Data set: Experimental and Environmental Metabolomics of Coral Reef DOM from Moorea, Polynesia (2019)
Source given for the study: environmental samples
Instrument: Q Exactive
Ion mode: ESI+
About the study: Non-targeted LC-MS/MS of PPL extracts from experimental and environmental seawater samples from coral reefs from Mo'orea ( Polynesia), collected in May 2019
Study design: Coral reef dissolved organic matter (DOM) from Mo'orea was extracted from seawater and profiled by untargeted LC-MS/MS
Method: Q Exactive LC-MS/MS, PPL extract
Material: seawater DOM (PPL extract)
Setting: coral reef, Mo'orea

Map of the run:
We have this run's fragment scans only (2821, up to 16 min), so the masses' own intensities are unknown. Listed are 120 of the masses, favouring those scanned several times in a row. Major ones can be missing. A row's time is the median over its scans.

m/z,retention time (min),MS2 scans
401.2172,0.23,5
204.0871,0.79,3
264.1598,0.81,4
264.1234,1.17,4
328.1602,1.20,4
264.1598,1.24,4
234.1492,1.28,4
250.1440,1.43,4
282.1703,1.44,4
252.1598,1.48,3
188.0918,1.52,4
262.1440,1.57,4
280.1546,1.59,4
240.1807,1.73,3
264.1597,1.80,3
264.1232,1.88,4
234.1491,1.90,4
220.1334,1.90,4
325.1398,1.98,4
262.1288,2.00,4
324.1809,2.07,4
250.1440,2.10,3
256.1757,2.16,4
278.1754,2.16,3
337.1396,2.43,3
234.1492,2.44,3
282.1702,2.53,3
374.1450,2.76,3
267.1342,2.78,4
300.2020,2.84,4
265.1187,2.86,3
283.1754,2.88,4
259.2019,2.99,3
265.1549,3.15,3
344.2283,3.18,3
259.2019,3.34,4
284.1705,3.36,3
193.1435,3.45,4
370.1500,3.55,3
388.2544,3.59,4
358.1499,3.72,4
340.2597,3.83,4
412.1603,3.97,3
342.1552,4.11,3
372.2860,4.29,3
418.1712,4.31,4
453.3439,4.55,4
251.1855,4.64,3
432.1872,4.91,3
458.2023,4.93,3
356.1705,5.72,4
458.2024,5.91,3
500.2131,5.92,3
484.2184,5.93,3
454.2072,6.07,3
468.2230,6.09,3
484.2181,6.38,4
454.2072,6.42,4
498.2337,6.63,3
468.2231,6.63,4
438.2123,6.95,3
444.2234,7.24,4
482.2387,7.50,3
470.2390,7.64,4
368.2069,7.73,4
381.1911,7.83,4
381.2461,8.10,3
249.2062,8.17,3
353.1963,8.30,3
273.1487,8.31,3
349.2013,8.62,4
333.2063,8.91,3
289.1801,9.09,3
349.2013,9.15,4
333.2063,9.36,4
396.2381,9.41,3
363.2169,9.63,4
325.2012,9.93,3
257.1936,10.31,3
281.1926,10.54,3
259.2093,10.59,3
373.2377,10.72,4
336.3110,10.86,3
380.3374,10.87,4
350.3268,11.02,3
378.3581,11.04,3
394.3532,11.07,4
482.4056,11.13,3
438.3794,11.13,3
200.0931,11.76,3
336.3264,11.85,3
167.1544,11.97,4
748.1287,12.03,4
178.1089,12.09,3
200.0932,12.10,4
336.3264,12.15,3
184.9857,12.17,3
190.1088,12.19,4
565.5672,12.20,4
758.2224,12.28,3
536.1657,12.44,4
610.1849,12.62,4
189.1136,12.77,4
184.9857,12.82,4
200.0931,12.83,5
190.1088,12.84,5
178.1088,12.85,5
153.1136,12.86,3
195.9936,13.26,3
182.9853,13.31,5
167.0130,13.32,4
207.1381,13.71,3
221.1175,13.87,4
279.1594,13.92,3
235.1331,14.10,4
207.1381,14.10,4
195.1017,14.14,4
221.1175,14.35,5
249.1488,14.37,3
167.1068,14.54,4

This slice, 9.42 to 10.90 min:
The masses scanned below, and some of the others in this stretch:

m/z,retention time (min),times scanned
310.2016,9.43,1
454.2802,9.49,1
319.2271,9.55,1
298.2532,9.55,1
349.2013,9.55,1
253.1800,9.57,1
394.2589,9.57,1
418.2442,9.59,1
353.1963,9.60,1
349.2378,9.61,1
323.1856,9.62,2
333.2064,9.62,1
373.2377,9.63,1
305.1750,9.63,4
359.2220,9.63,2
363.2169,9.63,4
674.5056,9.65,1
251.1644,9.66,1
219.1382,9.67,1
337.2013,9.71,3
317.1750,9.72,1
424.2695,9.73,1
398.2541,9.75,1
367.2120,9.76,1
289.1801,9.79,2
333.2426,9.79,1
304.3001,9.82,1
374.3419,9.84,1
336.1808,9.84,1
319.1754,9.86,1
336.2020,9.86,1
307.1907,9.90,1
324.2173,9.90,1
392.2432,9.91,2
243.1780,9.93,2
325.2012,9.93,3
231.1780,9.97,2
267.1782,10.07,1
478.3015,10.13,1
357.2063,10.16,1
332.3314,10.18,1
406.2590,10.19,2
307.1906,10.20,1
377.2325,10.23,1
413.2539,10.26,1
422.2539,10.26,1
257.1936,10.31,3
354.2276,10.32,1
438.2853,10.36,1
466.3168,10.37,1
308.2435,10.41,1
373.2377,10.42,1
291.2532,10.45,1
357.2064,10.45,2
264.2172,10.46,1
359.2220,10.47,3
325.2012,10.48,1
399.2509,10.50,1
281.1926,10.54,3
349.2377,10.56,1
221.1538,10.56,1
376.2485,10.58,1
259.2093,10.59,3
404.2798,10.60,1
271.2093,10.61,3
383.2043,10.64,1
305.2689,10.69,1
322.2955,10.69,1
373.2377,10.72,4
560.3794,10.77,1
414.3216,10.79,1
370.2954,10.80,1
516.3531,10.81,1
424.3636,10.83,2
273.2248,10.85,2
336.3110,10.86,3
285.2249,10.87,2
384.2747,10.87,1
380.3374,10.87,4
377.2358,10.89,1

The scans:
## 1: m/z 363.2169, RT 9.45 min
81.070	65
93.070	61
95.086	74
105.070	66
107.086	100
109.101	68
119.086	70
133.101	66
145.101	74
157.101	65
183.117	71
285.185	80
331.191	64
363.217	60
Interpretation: Likely formula C21H30O5 ([M+H]+, ion C21H31O5+).
Fragment ions:
  81.070 C6H9+
  93.070 C7H9+
  95.086 C7H11+
  105.070 C8H9+
  107.086 C8H11+
  109.101 C8H13+
  119.086 C9H11+
  133.101 C10H13+
  145.101 C11H13+
  157.101 C12H13+
  183.117 C14H15+ loss of C7H16O5
  285.185 C19H25O2+ loss of C2H6O3
  331.191 C20H27O4+ loss of CH4O
  363.217 C21H31O5+ precursor

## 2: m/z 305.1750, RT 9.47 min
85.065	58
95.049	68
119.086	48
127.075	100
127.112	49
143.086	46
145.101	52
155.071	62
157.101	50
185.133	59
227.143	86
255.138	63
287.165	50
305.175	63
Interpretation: The ion is C18H25O4+.
Fragment ions:
  85.065 C5H9O+
  95.049 C6H7O+
  119.086 C9H11+ loss of C9H14O4
  127.075 C7H11O2+ loss of C11H14O2
  127.112 C8H15O+ loss of C10H10O3
  143.086 C11H11+ loss of C7H14O4
  145.101 C11H13+ loss of C7H12O4
  155.071 C8H11O3+ loss of C10H14O
  157.101 C12H13+ loss of C6H12O4
  185.133 C14H17+ loss of C4H8O4
  227.143 C16H19O+ loss of C2H6O3
  255.138 C17H19O2+
  287.165 C18H23O3+ loss of H2O
  305.175 C18H25O4+ precursor

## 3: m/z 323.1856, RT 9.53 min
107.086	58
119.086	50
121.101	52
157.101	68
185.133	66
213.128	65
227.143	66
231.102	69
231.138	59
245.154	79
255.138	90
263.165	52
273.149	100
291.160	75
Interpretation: Likely formula C18H26O5 ([M+H]+, ion C18H27O5+).
Fragment ions:
  107.086 C8H11+
  119.086 C9H11+
  121.101 C9H13+
  157.101 C12H13+ loss of C6H14O5
  185.133 C14H17+ loss of C4H10O5
  213.128 C15H17O+
  227.143 C16H19O+
  231.138 C15H19O2+ loss of C3H8O3
  245.154 C16H21O2+ loss of C2H6O3
  255.138 C17H19O2+
  263.165 C16H23O3+ loss of C2H4O2
  273.149 C17H21O3+
  291.160 C17H23O4+ loss of CH4O

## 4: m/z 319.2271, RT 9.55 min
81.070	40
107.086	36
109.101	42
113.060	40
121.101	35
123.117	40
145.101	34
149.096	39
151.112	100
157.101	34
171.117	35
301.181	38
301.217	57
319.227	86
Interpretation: The ion is C20H31O3+.
Fragment ions:
  81.070 C6H9+
  107.086 C8H11+
  109.101 C8H13+
  113.060 C6H9O2+
  121.101 C9H13+ loss of C11H18O3
  123.117 C9H15+ loss of C11H16O3
  145.101 C11H13+ loss of C9H18O3
  149.096 C10H13O+ loss of C10H18O2
  151.112 C10H15O+ loss of C10H16O2
  157.101 C12H13+ loss of C8H18O3
  171.117 C13H15+ loss of C7H16O3
  301.217 C20H29O2+ loss of H2O
  319.227 C20H31O3+ precursor

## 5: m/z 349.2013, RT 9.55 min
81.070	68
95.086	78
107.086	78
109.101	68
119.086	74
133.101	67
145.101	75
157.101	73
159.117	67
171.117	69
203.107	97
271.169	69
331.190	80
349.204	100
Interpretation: The ion is C20H29O5+.
Fragment ions:
  81.070 C6H9+
  95.086 C7H11+
  107.086 C8H11+
  109.101 C8H13+
  119.086 C9H11+
  133.101 C10H13+
  145.101 C11H13+
  157.101 C12H13+ loss of C8H16O5
  159.117 C12H15+ loss of C8H14O5
  171.117 C13H15+ loss of C7H14O5
  203.107 C13H15O2+ loss of C7H14O3
  271.169 C18H23O2+ loss of C2H6O3
  331.190 C20H27O4+ loss of H2O
  349.204 C20H29O5+ precursor

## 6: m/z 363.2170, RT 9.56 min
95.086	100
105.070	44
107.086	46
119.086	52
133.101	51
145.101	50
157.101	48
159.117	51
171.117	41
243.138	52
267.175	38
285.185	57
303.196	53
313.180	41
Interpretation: Likely formula C21H30O5 ([M+H]+, ion C21H31O5+).
Fragment ions:
  95.086 C7H11+
  105.070 C8H9+
  107.086 C8H11+
  119.086 C9H11+
  133.101 C10H13+
  145.101 C11H13+
  157.101 C12H13+
  159.117 C12H15+
  171.117 C13H15+ loss of C8H16O5
  243.138 C16H19O2+ loss of C5H12O3
  267.175 C19H23O+
  285.185 C19H25O2+ loss of C2H6O3
  303.196 C19H27O3+ loss of C2H4O2
  313.180 C20H25O3+

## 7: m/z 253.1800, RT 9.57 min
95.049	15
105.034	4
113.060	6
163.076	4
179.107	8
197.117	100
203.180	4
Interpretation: Likely formula C15H24O3 ([M+H]+, ion C15H25O3+).
Fragment ions:
  95.049 C6H7O+ loss of C9H18O2
  105.034 C7H5O+
  113.060 C6H9O2+ loss of C9H16O
  179.107 C11H15O2+ loss of C4H10O
  197.117 C11H17O3+ loss of C4H8

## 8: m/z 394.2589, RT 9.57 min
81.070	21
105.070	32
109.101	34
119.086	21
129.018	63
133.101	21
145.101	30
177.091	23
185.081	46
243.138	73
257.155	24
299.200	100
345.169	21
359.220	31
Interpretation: Likely formula C22H32O5 ([M+NH4]+, ion C22H36NO5+).
Fragment ions:
  81.070 C6H9+
  105.070 C8H9+
  109.101 C8H13+
  119.086 C9H11+
  129.018 C5H5O4+
  133.101 C10H13+
  145.101 C11H13+
  177.091 C11H13O2+
  185.081 C9H13O4+
  299.200 C20H27O2+

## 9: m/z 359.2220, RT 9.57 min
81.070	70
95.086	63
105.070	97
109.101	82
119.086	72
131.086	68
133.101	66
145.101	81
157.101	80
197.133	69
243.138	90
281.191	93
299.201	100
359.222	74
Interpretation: Elutes with scan 8, and the two masses fit one molecule, C22H32O5, as [M+NH4]+ there and [M+H-H2O]+ here. The ion is then C22H31O4+.
Fragment ions:
  81.070 C6H9+
  95.086 C7H11+
  105.070 C8H9+
  109.101 C8H13+
  119.086 C9H11+
  131.086 C10H11+
  133.101 C10H13+
  145.101 C11H13+
  157.101 C12H13+
  197.133 C15H17+ loss of C7H14O4
  243.138 C16H19O2+ loss of C6H12O2
  281.191 C20H25O+ loss of C2H6O3
  299.201 C20H27O2+ loss of C2H4O2
  359.222 C22H31O4+ precursor

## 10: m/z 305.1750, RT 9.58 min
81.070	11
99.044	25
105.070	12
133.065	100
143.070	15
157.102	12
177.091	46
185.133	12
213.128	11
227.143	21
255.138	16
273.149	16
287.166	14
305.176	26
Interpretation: The ion is C18H25O4+.
Fragment ions:
  81.070 C6H9+
  99.044 C5H7O2+
  105.070 C8H9+
  133.065 C9H9O+ loss of C9H16O3
  143.070 C7H11O3+ loss of C11H14O
  157.102 C12H13+ loss of C6H12O4
  177.091 C11H13O2+ loss of C7H12O2
  185.133 C14H17+ loss of C4H8O4
  213.128 C15H17O+ loss of C3H8O3
  227.143 C16H19O+ loss of C2H6O3
  255.138 C17H19O2+
  273.149 C17H21O3+ loss of CH4O
  287.166 C18H23O3+ loss of H2O
  305.176 C18H25O4+ precursor

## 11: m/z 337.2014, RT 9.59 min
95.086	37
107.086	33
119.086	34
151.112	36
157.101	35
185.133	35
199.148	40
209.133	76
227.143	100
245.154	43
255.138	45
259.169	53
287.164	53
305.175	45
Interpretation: The ion is C19H29O5+.
Fragment ions:
  95.086 C7H11+
  107.086 C8H11+
  119.086 C9H11+
  151.112 C10H15O+ loss of C9H14O4
  157.101 C12H13+ loss of C7H16O5
  185.133 C14H17+ loss of C5H12O5
  199.148 C15H19+ loss of C4H10O5
  209.133 C16H17+
  227.143 C16H19O+
  245.154 C16H21O2+ loss of C3H8O3
  255.138 C17H19O2+
  259.169 C17H23O2+ loss of C2H6O3
  287.164 C18H23O3+
  305.175 C18H25O4+ loss of CH4O

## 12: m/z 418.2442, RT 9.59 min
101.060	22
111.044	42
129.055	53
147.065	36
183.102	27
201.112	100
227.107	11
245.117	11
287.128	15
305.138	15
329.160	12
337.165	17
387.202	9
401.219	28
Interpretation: The ion is C20H36NO8+.
Fragment ions:
  101.060 C5H9O2+
  111.044 C6H7O2+
  129.055 C6H9O3+
  147.065 C6H11O4+
  183.102 C10H15O3+
  201.112 C10H17O4+
  227.107 C15H15O2+
  287.128 C17H19O4+
  305.138 C17H21O5+
  329.160 C16H25O7+ loss of C4H11NO
  337.165 C18H25O6+
  387.202 C19H31O8+ loss of CH5N
  401.219 C20H33O8+ loss of NH3

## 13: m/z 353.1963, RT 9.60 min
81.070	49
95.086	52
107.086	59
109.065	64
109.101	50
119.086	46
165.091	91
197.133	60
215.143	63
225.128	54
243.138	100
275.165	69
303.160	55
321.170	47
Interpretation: The ion is C19H29O6+.
Fragment ions:
  81.070 C6H9+
  95.086 C7H11+
  107.086 C8H11+
  109.065 C7H9O+
  109.101 C8H13+
  119.086 C9H11+
  165.091 C10H13O2+ loss of C9H16O4
  215.143 C15H19O+ loss of C4H10O5
  225.128 C16H17O+
  243.138 C16H19O2+
  275.165 C17H23O3+ loss of C2H6O3
  303.160 C18H23O4+
  321.170 C18H25O5+ loss of CH4O

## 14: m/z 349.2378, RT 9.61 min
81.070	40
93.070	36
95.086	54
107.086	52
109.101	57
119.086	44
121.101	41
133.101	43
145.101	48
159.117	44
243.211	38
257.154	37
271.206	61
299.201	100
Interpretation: Likely formula C21H32O4 ([M+H]+, ion C21H33O4+).
Fragment ions:
  81.070 C6H9+
  93.070 C7H9+
  95.086 C7H11+
  107.086 C8H11+
  109.101 C8H13+
  119.086 C9H11+
  121.101 C9H13+
  133.101 C10H13+
  145.101 C11H13+
  159.117 C12H15+ loss of C9H18O4
  243.211 C18H27+ loss of C3H6O4
  271.206 C19H27O+ loss of C2H6O3
  299.201 C20H27O2+

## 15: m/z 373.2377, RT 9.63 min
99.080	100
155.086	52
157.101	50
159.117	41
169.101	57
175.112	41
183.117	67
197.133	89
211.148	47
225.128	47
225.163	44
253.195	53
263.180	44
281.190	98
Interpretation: The ion is C23H33O4+.
Fragment ions:
  99.080 C6H11O+
  155.086 C12H11+
  157.101 C12H13+
  159.117 C12H15+
  169.101 C13H13+
  175.112 C12H15O+ loss of C11H18O3
  183.117 C14H15+ loss of C9H18O4
  197.133 C15H17+ loss of C8H16O4
  211.148 C16H19+ loss of C7H14O4
  225.128 C16H17O+ loss of C7H16O3
  225.163 C17H21+ loss of C6H12O4
  253.195 C19H25+ loss of C4H8O4
  263.180 C20H23+
  281.190 C20H25O+ loss of C3H8O3

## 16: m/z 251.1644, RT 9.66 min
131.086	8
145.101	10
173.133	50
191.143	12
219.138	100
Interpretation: Likely formula C15H22O3 ([M+H]+, ion C15H23O3+).
Possible structures for C15H22O3 [M+H]+ (probability):
  C=C1C2CCC(C)(C)C1CCC(=O)C2C(=O)OC, p=6%
  3-(2-adamantyl)-2-(methoxymethyl)prop-2-enoic acid, COCC(=CC1C2CC3CC(C2)CC1C3)C(=O)O, p=4%
  something else, p=90%
Fragment ions:
  131.086 C10H11+ loss of C5H12O3
  145.101 C11H13+ loss of C4H10O3
  173.133 C13H17+ loss of C2H6O3
  191.143 C13H19O+ loss of C2H4O2
  219.138 C14H19O2+ loss of CH4O

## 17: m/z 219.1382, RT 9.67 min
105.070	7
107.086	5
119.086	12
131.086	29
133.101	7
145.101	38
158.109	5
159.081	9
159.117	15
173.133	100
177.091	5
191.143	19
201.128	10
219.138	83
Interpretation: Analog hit: parthenolide | C=C1C(=O)OC2C1CCC(C)=CCCC1(C)OC21 | [M+H-H2O]+ | delta -12.0000 | -C. 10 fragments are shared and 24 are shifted. That gives C14H19O2+. The link is tentative.
Fragment ions:
  105.070 C8H9+ loss of C6H10O2
  107.086 C8H11+ loss of C6H8O2
  119.086 C9H11+ loss of C5H8O2
  131.086 C10H11+ loss of C4H8O2
  133.101 C10H13+ loss of C4H6O2
  145.101 C11H13+ loss of C3H6O2
  159.081 C11H11O+ loss of C3H8O
  159.117 C12H15+ loss of C2H4O2
  173.133 C13H17+ loss of CH2O2
  177.091 C11H13O2+ loss of C3H6
  191.143 C13H19O+ loss of CO
  201.128 C14H17O+ loss of H2O
  219.138 C14H19O2+ precursor

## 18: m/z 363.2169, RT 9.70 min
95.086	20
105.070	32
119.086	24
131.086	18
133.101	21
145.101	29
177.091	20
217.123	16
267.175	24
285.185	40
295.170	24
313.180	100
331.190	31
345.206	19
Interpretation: Likely formula C21H30O5 ([M+H]+, ion C21H31O5+).
Fragment ions:
  95.086 C7H11+
  105.070 C8H9+
  119.086 C9H11+
  131.086 C10H11+
  133.101 C10H13+
  145.101 C11H13+
  177.091 C11H13O2+ loss of C10H18O3
  217.123 C14H17O2+ loss of C7H14O3
  267.175 C19H23O+
  285.185 C19H25O2+ loss of C2H6O3
  295.170 C20H23O2+
  313.180 C20H25O3+
  331.190 C20H27O4+ loss of CH4O
  345.206 C21H29O4+ loss of H2O

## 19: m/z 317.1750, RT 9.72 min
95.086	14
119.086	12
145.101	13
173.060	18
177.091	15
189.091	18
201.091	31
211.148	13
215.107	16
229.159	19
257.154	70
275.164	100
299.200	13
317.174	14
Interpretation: The ion is C19H25O4+.
Fragment ions:
  95.086 C7H11+
  119.086 C9H11+ loss of C10H14O4
  145.101 C11H13+ loss of C8H12O4
  173.060 C11H9O2+ loss of C8H16O2
  177.091 C11H13O2+ loss of C8H12O2
  189.091 C12H13O2+ loss of C7H12O2
  201.091 C13H13O2+ loss of C6H12O2
  211.148 C16H19+ loss of C3H6O4
  215.107 C14H15O2+ loss of C5H10O2
  229.159 C16H21O+ loss of C3H4O3
  257.154 C17H21O2+ loss of C2H4O2
  275.164 C17H23O3+ loss of C2H2O
  317.174 C19H25O4+ precursor

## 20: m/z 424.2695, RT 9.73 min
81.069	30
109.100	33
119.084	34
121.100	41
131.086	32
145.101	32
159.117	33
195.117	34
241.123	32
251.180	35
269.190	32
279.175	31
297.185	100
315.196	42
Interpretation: Likely formula C23H34O6 ([M+NH4]+, ion C23H38NO6+).
Fragment ions:
  131.086 C10H11+
  145.101 C11H13+
  159.117 C12H15+
  195.117 C15H15+
  279.175 C20H23O+
  297.185 C20H25O2+
  315.196 C20H27O3+

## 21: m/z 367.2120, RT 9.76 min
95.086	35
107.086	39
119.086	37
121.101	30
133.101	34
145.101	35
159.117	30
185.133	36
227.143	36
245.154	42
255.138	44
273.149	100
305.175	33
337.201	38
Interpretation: The ion is C20H31O6+.
Fragment ions:
  95.086 C7H11+
  107.086 C8H11+
  119.086 C9H11+
  121.101 C9H13+
  133.101 C10H13+
  145.101 C11H13+
  159.117 C12H15+
  185.133 C14H17+ loss of C6H14O6
  245.154 C16H21O2+ loss of C4H10O4
  255.138 C17H19O2+
  273.149 C17H21O3+
  305.175 C18H25O4+ loss of C2H6O2
  337.201 C19H29O5+ loss of CH2O

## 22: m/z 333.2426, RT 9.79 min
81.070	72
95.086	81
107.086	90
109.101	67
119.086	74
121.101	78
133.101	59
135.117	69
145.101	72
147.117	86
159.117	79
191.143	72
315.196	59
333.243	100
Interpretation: The ion is C21H33O3+.
Fragment ions:
  81.070 C6H9+
  95.086 C7H11+
  107.086 C8H11+
  109.101 C8H13+
  119.086 C9H11+
  121.101 C9H13+
  133.101 C10H13+
  135.117 C10H15+ loss of C11H18O3
  145.101 C11H13+ loss of C10H20O3
  147.117 C11H15+ loss of C10H18O3
  159.117 C12H15+ loss of C9H18O3
  191.143 C13H19O+ loss of C8H14O2
  333.243 C21H33O3+ precursor

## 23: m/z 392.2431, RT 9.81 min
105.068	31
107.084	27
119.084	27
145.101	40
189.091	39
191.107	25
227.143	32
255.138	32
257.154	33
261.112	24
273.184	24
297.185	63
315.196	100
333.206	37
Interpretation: Likely formula C22H30O5 ([M+NH4]+, ion C22H34NO5+).
Fragment ions:
  145.101 C11H13+
  189.091 C12H13O2+
  191.107 C12H15O2+
  227.143 C16H19O+ loss of C6H15NO4
  257.154 C17H21O2+ loss of C5H13NO3
  261.112 C15H17O4+ loss of C7H17NO
  273.184 C18H25O2+ loss of C4H9NO3
  297.185 C20H25O2+
  315.196 C20H27O3+ loss of C2H7NO2
  333.206 C20H29O4+ loss of C2H5NO

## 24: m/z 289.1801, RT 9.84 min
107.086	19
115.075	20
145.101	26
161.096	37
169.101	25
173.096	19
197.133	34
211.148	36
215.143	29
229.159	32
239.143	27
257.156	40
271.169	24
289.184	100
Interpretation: Precursor loses H2O to 271.169, C2H4O2 to 229.159. By mass alone: 169.101 C13H13+, 145.101 C11H13+, 115.075 C6H11O2+, 107.086 C8H11+. Formula: undetermined. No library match.

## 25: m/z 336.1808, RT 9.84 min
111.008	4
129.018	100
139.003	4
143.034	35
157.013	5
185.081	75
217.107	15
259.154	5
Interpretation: Formula only (level 4): ion C18H26NO5+; adduct uncertain.
Fragment ions:
  111.008 C5H3O3+
  129.018 C5H5O4+
  143.034 C6H7O4+ loss of C12H19NO
  157.013 C6H5O5+ loss of C12H21N
  185.081 C9H13O4+ loss of C9H13NO
  217.107 C10H17O5+ loss of C8H9N
  259.154 C13H23O5+ loss of C5H3N

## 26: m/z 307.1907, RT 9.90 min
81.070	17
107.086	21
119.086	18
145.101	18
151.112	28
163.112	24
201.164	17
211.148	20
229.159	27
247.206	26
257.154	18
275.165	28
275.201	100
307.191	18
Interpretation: The ion is C18H27O4+.
Fragment ions:
  81.070 C6H9+
  107.086 C8H11+
  119.086 C9H11+ loss of C9H16O4
  145.101 C11H13+ loss of C7H14O4
  151.112 C10H15O+ loss of C8H12O3
  163.112 C11H15O+ loss of C7H12O3
  201.164 C15H21+ loss of C3H6O4
  211.148 C16H19+
  229.159 C16H21O+ loss of C2H6O3
  257.154 C17H21O2+
  275.165 C17H23O3+ loss of CH4O
  307.191 C18H27O4+ precursor

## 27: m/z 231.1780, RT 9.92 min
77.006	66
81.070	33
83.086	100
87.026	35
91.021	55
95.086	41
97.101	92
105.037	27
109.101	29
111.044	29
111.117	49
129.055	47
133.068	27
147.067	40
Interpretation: Candidate ion formulas, none certain: C13H27OS+ 0.79. Top candidate: [M+H]+ of C13H26OS. Assuming C13H27OS+: assigned product ions: 133.068 C6H13OS+, 111.117 C8H15+, 109.101 C8H13+, 105.037 C4H9OS+, 97.101 C7H13+, 95.086 C7H11+, 91.021 C3H7OS+, 87.026 C4H7S+, 83.086 C6H11+, 81.070 C6H9+, 77.006 C2H5OS+. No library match.

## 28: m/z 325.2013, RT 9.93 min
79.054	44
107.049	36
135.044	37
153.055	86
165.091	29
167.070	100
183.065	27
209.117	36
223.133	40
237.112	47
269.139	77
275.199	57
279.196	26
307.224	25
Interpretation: Likely formula C18H28O5 ([M+H]+, ion C18H29O5+).
Fragment ions:
  79.054 C6H7+
  107.049 C7H7O+
  135.044 C8H7O2+ loss of C10H22O3
  153.055 C8H9O3+ loss of C10H20O2
  165.091 C10H13O2+ loss of C8H16O3
  167.070 C9H11O3+ loss of C9H18O2
  183.065 C9H11O4+ loss of C9H18O
  209.117 C12H17O3+ loss of C6H12O2
  223.133 C13H19O3+ loss of C5H10O2
  237.112 C13H17O4+ loss of C5H12O
  269.139 C14H21O5+ loss of C4H8
  279.196 C17H27O3+ loss of CH2O2

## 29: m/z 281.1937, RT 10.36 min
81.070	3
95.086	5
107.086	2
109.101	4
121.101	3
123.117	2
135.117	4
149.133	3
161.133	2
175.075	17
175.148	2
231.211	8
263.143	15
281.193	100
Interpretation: By mass alone: 161.133 C12H17+, 149.133 C11H17+, 135.117 C10H15+, 123.117 C9H15+, 121.101 C9H13+, 109.101 C8H13+, 107.086 C8H11+, 95.086 C7H11+, 81.070 C6H9+. Formula: undetermined. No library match.

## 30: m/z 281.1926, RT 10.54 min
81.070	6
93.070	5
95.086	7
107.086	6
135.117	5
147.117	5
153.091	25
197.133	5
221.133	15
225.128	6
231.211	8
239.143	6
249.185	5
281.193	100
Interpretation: By mass alone: 147.117 C11H15+, 135.117 C10H15+, 107.086 C8H11+, 95.086 C7H11+, 93.070 C7H9+, 81.070 C6H9+. Formula: undetermined. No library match.

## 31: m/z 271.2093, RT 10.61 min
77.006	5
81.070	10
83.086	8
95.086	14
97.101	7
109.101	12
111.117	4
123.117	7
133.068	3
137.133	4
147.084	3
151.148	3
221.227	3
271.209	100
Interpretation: Likely formula C16H30OS ([M+H]+, ion C16H31OS+).
Fragment ions:
  77.006 C2H5OS+ loss of C14H26
  81.070 C6H9+ loss of C10H22OS
  83.086 C6H11+ loss of C10H20OS
  95.086 C7H11+ loss of C9H20OS
  97.101 C7H13+ loss of C9H18OS
  109.101 C8H13+ loss of C8H18OS
  111.117 C8H15+ loss of C8H16OS
  123.117 C9H15+ loss of C7H16OS
  133.068 C6H13OS+ loss of C10H18
  137.133 C10H17+ loss of C6H14OS
  147.084 C7H15OS+ loss of C9H16
  151.148 C11H19+ loss of C5H12OS
  221.227 C16H29+ loss of H2OS
  271.209 C16H31OS+ precursor

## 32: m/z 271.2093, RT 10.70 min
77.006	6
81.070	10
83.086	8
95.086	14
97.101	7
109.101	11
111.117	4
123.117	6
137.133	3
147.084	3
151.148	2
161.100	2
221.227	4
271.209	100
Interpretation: Likely formula C16H30OS ([M+H]+, ion C16H31OS+).
Fragment ions:
  77.006 C2H5OS+ loss of C14H26
  81.070 C6H9+ loss of C10H22OS
  83.086 C6H11+ loss of C10H20OS
  95.086 C7H11+ loss of C9H20OS
  97.101 C7H13+ loss of C9H18OS
  109.101 C8H13+ loss of C8H18OS
  111.117 C8H15+ loss of C8H16OS
  123.117 C9H15+ loss of C7H16OS
  137.133 C10H17+ loss of C6H14OS
  147.084 C7H15OS+ loss of C9H16
  151.148 C11H19+ loss of C5H12OS
  161.100 C8H17OS+ loss of C8H14
  221.227 C16H29+ loss of H2OS
  271.209 C16H31OS+ precursor

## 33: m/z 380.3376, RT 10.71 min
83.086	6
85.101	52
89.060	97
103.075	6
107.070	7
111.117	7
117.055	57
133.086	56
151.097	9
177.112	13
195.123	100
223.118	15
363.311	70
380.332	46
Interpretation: [M+NH4]+ of C20H42O5; probably 3,6,9,12-Tetraoxatetracosan-1-ol, CCCCCCCCCCCCOCCOCCOCCOCCO or a near isomer.
Fragment ions:
  83.086 C6H11+
  85.101 C6H13+
  103.075 C5H11O2+
  107.070 C4H11O3+
  111.117 C8H15+
  117.055 C5H9O3+
  151.097 C6H15O4+
  195.123 C8H19O5+ loss of C12H27N
  363.311 C20H43O5+ loss of NH3

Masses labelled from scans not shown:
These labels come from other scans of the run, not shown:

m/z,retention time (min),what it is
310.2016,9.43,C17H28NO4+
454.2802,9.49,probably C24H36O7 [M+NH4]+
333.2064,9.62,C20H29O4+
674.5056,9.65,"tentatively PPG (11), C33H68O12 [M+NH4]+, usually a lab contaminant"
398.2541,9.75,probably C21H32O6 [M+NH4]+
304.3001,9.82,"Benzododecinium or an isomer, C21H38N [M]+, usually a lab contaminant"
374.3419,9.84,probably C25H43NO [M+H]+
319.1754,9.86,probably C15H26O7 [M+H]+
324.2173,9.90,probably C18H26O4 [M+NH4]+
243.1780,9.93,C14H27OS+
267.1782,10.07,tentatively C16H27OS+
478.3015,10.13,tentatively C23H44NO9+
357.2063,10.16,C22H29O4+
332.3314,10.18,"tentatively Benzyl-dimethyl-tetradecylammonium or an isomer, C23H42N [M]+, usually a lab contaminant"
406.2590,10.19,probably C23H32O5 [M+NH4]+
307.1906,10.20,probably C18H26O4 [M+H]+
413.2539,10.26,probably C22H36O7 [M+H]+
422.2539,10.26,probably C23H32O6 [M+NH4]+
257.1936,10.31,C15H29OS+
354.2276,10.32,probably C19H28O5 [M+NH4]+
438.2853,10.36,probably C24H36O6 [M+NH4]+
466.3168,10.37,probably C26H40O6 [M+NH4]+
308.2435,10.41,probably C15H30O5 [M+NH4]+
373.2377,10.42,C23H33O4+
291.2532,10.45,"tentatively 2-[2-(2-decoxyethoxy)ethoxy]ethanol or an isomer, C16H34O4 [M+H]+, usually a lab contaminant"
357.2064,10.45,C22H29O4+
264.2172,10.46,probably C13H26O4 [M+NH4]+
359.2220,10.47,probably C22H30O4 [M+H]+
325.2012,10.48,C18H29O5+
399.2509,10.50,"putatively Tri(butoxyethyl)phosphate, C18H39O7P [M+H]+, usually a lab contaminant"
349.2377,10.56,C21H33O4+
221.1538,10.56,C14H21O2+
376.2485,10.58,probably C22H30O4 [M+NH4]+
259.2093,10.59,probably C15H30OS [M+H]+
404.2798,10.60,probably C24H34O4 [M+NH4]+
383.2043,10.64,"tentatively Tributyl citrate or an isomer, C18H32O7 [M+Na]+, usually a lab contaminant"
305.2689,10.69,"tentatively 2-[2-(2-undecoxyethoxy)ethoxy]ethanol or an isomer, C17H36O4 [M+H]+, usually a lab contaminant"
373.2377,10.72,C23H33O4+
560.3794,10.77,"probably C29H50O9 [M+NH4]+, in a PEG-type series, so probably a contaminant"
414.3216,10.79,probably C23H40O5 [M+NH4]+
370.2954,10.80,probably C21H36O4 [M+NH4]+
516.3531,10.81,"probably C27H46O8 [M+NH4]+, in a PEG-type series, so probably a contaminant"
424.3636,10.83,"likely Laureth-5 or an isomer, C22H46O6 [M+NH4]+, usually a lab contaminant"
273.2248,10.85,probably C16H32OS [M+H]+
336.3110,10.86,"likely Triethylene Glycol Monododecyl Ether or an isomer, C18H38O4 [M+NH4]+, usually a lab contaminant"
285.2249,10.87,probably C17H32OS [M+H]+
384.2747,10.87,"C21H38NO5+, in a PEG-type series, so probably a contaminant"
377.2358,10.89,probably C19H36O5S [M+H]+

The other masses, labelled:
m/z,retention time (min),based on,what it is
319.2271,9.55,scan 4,C20H31O3+
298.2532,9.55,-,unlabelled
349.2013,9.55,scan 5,C20H29O5+
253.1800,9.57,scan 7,probably C15H24O3 [M+H]+
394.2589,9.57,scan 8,probably C22H32O5 [M+NH4]+
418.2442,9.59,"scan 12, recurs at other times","C20H36NO8+ (perhaps background, or a peak's tail)"
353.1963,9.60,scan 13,C19H29O6+
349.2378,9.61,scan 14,probably C21H32O4 [M+H]+
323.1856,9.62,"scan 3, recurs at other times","probably C18H26O5 [M+H]+ (perhaps background, or a peak's tail)"
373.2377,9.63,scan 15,C23H33O4+
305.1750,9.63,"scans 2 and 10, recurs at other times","C18H25O4+ (perhaps background, or a peak's tail)"
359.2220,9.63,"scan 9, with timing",probably [M+H-H2O]+ of the molecule that gives 394.2589 (C22H32O5)
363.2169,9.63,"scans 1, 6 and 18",probably C21H30O5 [M+H]+
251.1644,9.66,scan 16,probably C15H22O3 [M+H]+
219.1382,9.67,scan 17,C14H19O2+
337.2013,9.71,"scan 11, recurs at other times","C19H29O5+ (perhaps background, or a peak's tail)"
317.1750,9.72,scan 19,C19H25O4+
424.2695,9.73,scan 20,probably C23H34O6 [M+NH4]+
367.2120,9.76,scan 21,C20H31O6+
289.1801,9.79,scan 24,unlabelled
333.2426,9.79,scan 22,C21H33O3+
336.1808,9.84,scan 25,C18H26NO5+
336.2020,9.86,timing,probably [M+NH4]+ of the molecule that gives 319.1754 (C15H26O7)
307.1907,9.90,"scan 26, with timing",probably [M+H]+ of the molecule that gives 324.2173 (C18H26O4)
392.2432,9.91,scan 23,probably C22H30O5 [M+NH4]+
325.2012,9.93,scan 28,probably C18H28O5 [M+H]+
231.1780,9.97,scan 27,unlabelled
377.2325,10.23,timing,probably [M+H-2H2O]+ of the molecule that gives 413.2539 (C22H36O7)
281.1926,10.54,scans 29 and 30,unlabelled
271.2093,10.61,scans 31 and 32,probably C16H30OS [M+H]+
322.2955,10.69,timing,"probably [M+NH4]+ of the molecule that gives 305.2689 (tentatively 2-[2-(2-undecoxyethoxy)ethoxy]ethanol or an isomer), usually a lab contaminant"
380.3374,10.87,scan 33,"likely 3,6,9,12-Tetraoxatetracosan-1-ol or an isomer, C20H42O5 [M+NH4]+, usually a lab contaminant"

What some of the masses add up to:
- At 9.57 min, 2 masses probably come from one molecule, C22H32O5: 394.2589 [M+NH4]+ and 359.2220 [M+H-H2O]+.
- At 9.86 min, 2 masses probably come from one molecule, C15H26O7: 319.1754 [M+H]+ and 336.2020 [M+NH4]+.
- At 9.90 min, 2 masses probably come from one molecule, C18H26O4: 324.2173 [M+NH4]+ and 307.1907 [M+H]+.
- At 10.26 min, 2 masses probably come from one molecule, C22H36O7: 413.2539 [M+H]+ and 377.2325 [M+H-2H2O]+.
- At 10.69 min, 2 masses probably come from one molecule, tentatively 2-[2-(2-undecoxyethoxy)ethoxy]ethanol or an isomer (C17H36O4), usually a lab contaminant: 305.2689 [M+H]+ and 322.2955 [M+NH4]+.